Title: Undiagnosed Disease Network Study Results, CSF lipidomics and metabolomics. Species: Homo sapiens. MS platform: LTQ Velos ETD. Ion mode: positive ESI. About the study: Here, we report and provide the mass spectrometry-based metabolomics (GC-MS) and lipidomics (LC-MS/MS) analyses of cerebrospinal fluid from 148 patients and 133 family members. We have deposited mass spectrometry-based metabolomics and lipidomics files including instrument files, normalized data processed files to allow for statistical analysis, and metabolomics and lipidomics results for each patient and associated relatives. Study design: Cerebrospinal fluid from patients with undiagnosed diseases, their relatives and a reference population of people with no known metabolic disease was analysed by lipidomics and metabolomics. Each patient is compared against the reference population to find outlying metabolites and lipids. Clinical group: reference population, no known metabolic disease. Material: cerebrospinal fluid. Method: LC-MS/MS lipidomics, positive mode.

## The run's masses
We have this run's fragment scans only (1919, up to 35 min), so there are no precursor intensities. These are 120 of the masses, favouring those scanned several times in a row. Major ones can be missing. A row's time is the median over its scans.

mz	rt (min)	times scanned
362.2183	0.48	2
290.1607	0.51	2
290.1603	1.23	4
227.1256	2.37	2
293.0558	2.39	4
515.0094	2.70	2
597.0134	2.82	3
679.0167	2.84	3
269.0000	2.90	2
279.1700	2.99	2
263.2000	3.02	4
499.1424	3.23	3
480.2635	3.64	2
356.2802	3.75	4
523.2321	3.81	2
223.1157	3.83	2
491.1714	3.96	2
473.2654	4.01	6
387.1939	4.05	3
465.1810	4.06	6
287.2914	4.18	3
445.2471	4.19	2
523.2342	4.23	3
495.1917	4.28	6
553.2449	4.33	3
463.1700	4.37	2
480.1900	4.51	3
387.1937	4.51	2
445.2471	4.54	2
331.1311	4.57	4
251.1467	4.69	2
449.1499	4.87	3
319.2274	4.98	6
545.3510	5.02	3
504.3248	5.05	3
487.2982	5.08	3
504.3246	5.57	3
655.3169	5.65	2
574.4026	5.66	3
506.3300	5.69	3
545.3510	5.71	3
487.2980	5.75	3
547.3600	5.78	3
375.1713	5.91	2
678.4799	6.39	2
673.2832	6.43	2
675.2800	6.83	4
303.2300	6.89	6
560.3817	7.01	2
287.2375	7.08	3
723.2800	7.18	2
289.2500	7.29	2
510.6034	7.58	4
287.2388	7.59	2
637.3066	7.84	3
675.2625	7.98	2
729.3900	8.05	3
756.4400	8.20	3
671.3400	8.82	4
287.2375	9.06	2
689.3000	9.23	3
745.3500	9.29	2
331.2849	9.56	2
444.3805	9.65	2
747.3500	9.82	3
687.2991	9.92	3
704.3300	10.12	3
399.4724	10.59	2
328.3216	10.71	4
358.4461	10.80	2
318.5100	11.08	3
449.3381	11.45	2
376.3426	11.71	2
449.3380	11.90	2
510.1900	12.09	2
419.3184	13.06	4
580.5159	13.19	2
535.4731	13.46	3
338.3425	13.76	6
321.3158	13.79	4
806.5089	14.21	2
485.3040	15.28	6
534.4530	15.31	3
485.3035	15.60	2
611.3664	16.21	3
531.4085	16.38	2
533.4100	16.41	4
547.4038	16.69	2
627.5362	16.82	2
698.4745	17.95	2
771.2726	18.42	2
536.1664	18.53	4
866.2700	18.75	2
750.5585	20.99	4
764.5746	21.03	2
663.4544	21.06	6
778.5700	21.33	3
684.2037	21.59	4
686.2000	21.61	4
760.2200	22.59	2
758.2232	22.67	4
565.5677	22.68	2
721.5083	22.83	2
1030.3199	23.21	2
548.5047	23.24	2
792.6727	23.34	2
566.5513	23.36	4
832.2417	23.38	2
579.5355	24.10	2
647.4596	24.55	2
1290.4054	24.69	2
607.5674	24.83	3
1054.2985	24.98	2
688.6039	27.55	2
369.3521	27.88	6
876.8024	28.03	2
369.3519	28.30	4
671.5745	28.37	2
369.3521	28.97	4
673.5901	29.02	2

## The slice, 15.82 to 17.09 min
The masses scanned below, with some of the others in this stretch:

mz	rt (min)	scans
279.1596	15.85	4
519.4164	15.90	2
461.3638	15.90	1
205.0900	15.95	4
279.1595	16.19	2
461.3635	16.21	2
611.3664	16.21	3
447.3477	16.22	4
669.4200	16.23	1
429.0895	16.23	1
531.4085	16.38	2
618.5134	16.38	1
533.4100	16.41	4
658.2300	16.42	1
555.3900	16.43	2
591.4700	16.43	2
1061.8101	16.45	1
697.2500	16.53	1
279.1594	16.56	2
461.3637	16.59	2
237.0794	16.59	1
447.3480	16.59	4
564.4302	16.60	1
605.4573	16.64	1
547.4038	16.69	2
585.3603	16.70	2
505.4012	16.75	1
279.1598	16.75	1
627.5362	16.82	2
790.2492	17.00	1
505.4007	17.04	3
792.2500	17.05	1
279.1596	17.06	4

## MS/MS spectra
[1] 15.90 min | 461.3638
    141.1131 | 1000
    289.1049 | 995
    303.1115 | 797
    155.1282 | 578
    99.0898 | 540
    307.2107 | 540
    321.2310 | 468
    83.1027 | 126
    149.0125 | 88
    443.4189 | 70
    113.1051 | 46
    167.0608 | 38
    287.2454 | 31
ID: Tentative composition C29H49O4+. This scan alone may not settle the call. Much of the strong signal is not assigned to this ion.

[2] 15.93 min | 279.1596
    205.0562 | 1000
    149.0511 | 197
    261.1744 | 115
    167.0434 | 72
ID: Ion formula C16H23O4+; adduct and structure open. This scan alone may not settle the call. Much of the strong signal is not assigned to this ion.

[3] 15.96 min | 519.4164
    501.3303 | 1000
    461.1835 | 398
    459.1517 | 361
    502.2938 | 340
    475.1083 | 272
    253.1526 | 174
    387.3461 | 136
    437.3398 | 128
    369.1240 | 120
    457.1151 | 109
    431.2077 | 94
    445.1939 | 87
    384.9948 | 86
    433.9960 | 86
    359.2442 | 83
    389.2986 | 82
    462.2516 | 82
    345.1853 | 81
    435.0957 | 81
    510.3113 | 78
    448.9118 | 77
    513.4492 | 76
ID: Tentative composition C31H55N2O4+. This scan alone may not settle the call.

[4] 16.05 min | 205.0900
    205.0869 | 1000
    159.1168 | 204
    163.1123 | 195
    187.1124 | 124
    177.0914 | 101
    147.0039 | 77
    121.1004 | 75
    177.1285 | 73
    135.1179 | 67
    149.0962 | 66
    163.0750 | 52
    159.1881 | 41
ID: Small ions: 159.1168 C12H15+.

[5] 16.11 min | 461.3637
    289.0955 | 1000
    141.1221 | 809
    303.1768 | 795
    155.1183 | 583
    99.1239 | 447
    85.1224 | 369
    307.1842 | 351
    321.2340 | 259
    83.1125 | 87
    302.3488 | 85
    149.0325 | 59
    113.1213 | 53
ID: Ion formula C29H49O4+; adduct and structure open. This scan alone may not settle the call. Much of the strong signal is not assigned to this ion.

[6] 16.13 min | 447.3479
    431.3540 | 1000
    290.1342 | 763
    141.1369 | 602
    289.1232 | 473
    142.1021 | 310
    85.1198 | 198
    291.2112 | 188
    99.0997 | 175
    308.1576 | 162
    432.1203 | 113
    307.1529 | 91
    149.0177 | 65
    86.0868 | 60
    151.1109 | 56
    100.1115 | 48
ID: Tentative composition C28H47O4+. Much of the strong signal is not assigned to this ion.

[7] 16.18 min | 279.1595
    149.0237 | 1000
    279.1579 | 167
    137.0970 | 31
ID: Ion C16H23O4+, likely [M+H]+ of C16H22O4; structure open. Likely class: Benzene and substituted derivatives.
Annotated peaks: 279.1579: precursor; 149.0237: C8H5O3+

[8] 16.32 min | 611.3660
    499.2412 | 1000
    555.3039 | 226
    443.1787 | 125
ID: Tentative composition C40H52O3P+. Likely class: Benzene and substituted derivatives.
Annotated peaks: 555.3039: C36H44O3P+; 499.2412: C32H36O3P+; 443.1787: C28H28O3P+
Possible structures for C40H51O3P [M+H]+ (probability): CC(C)(C)c1ccc(OP(Oc2ccc(-c3ccccc3)cc2)Oc2ccc(C(C)(C)C)cc2C(C)(C)C)c(C(C)(C)C)c1 (in silico) 10%; something else 90%

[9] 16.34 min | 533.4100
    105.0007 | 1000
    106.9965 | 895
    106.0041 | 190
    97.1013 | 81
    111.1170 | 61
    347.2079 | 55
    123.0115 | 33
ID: Small ions: 111.1170 C8H15+, 97.1013 C7H13+.

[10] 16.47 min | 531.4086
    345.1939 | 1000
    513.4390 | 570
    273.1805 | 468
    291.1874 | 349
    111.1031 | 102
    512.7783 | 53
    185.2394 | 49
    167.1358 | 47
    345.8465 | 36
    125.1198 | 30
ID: Tentative composition C30H59O5S+. This scan alone may not settle the call. Much of the strong signal is not assigned to this ion.

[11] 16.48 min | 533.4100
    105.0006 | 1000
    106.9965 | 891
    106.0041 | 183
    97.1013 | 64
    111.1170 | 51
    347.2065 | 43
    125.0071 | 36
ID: Small ions: 111.1170 C8H15+, 97.1013 C7H13+.

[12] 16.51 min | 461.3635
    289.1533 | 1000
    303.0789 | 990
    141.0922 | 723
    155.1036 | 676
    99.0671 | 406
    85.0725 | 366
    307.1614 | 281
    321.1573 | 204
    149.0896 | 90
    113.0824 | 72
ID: Tentative composition C29H49O4+. This scan alone may not settle the call. Much of the strong signal is not assigned to this ion.

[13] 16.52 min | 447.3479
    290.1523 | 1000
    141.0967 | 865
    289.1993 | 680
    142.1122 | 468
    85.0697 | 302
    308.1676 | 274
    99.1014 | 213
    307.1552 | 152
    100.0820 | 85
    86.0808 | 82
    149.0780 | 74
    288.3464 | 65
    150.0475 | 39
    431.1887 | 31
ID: Tentative composition C28H47O4+. Much of the strong signal is not assigned to this ion.

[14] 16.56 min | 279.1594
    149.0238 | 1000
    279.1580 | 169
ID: [M+H]+ of C16H22O4; a weak lead is Dibutyl phthalate, CCCCOC(=O)c1ccccc1C(=O)OCCCC or something close to it. Likely class: Benzene and substituted derivatives.
Annotated peaks: 279.1580: precursor; 149.0238: C8H5O3+

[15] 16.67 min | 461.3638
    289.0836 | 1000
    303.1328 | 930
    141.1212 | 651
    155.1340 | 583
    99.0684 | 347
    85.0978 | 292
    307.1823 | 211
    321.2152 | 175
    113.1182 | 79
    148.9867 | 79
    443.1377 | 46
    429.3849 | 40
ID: Ion formula C29H49O4+; adduct and structure open. This scan alone may not settle the call. Much of the strong signal is not assigned to this ion.

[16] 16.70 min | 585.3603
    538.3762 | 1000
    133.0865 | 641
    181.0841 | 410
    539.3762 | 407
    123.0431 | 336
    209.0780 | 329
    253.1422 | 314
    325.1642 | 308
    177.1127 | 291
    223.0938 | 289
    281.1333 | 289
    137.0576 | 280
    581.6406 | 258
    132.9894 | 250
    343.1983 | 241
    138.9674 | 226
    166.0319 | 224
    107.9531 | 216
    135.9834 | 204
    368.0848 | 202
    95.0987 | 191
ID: Tentative composition C30H58KO6S+. Another ion of the same compound would help confirm this.

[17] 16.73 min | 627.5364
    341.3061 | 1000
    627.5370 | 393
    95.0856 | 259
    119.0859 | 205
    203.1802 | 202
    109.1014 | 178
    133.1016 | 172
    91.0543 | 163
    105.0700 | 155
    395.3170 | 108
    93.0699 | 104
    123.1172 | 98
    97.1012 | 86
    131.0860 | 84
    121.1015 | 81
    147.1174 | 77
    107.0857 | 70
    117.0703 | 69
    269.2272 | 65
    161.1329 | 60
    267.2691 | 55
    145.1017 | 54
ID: Tentative composition C41H71O4+.
Annotated peaks: 627.5370: precursor; 395.3170: C24H43O4+; 341.3061: C21H41O3+; 269.2272: C20H29+; 267.2691: C18H35O+; 203.1802: C15H23+; 161.1329: C12H17+; 147.1174: C11H15+; 145.1017: C11H13+; 133.1016: C10H13+; 131.0860: C10H11+; 123.1172: C9H15+; 121.1015: C9H13+; 119.0859: C9H11+; 117.0703: C9H9+; 109.1014: C8H13+; 107.0857: C8H11+; 105.0700: C8H9+; 97.1012: C7H13+; 95.0856: C7H11+; 93.0699: C7H9+; 91.0543: C7H7+

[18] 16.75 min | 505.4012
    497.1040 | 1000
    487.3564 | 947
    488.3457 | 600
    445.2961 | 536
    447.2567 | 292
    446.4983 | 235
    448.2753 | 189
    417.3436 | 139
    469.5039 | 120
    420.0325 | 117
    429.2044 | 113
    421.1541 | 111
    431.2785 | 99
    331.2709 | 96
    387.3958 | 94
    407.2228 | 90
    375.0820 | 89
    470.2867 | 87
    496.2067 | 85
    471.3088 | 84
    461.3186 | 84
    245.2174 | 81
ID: Tentative composition C30H53N2O4+. This scan alone may not settle the call.

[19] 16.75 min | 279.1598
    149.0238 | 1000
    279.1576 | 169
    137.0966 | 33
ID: Ion C16H23O4+, likely [M+H]+ of C16H22O4; structure open. Likely class: Benzene and substituted derivatives. This scan alone may not settle the call.
Annotated peaks: 279.1576: precursor; 149.0238: C8H5O3+
Possible structures for C16H22O4 [M+H]+ (probability): Diisobutyl phthalate, CC(C)COC(=O)c1ccccc1C(=O)OCC(C)C 27%; Dibutyl phthalate, CCCCOC(=O)c1ccccc1C(=O)OCCCC 6%; Octyl hydrogen phthalate, CCCCCCCCOC(=O)c1ccccc1C(=O)O 5%; something else 62%

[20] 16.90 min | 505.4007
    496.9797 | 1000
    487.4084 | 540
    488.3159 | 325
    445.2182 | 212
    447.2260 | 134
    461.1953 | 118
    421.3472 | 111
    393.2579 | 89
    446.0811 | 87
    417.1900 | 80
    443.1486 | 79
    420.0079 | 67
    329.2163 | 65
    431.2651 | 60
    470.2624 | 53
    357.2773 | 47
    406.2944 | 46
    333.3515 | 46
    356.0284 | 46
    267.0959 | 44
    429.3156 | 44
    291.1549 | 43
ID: Tentative composition C30H53N2O4+. This scan alone may not settle the call.

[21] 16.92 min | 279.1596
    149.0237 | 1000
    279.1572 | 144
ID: [M+H]+ of C16H22O4; a weak lead is Dibutyl phthalate, CCCCOC(=O)c1ccccc1C(=O)OCCCC or something close to it. Likely class: Benzene and substituted derivatives.
Annotated peaks: 279.1572: precursor; 149.0237: C8H5O3+

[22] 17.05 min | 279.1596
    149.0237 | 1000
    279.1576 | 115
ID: [M+H]+ of C16H22O4; a weak lead is Dibutyl phthalate, CCCCOC(=O)c1ccccc1C(=O)OCCCC or something close to it. Likely class: Benzene and substituted derivatives.
Annotated peaks: 279.1576: precursor; 149.0237: C8H5O3+

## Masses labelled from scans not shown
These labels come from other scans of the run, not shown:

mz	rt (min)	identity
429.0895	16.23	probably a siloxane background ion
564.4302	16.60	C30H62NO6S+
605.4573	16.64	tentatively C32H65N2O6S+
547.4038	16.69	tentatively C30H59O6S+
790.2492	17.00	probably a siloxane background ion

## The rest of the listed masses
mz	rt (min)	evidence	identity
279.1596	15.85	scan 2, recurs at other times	probably C16H23O4+ (the spectrum may be mixed) (perhaps background, or a peak's tail)
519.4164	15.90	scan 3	tentatively C31H55N2O4+
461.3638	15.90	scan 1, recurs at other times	tentatively C29H49O4+ (the spectrum may be mixed) (perhaps background, or a peak's tail)
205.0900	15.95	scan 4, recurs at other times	not assigned (perhaps background, or a peak's tail)
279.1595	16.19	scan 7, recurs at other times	probably C16H22O4 [M+H]+ (perhaps background, or a peak's tail)
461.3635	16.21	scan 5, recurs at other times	probably C29H49O4+ (the spectrum may be mixed) (perhaps background, or a peak's tail)
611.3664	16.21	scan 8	tentatively C40H52O3P+
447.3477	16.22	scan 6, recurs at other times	tentatively C28H47O4+ (the spectrum may be mixed) (perhaps background, or a peak's tail)
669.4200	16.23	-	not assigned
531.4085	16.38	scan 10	tentatively C30H59O5S+ (the spectrum may be mixed)
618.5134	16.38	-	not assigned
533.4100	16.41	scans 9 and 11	not assigned
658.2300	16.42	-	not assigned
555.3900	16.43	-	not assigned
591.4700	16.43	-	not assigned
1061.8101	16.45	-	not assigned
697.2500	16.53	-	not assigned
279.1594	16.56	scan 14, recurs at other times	tentatively Dibutyl phthalate or an isomer, C16H22O4 [M+H]+, usually a lab contaminant (perhaps background, or a peak's tail)
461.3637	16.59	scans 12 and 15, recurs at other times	tentatively C29H49O4+ (the spectrum may be mixed) (perhaps background, or a peak's tail)
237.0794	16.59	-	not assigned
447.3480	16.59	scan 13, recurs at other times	tentatively C28H47O4+ (the spectrum may be mixed) (perhaps background, or a peak's tail)
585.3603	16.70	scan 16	tentatively C30H58KO6S+
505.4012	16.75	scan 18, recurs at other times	tentatively C30H53N2O4+ (perhaps background, or a peak's tail)
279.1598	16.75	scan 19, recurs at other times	probably C16H22O4 [M+H]+ (perhaps background, or a peak's tail)
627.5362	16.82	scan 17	tentatively C41H71O4+
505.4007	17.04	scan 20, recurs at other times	tentatively C30H53N2O4+ (perhaps background, or a peak's tail)
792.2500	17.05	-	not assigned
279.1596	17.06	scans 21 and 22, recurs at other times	tentatively Dibutyl phthalate or an isomer, C16H22O4 [M+H]+, usually a lab contaminant (perhaps background, or a peak's tail)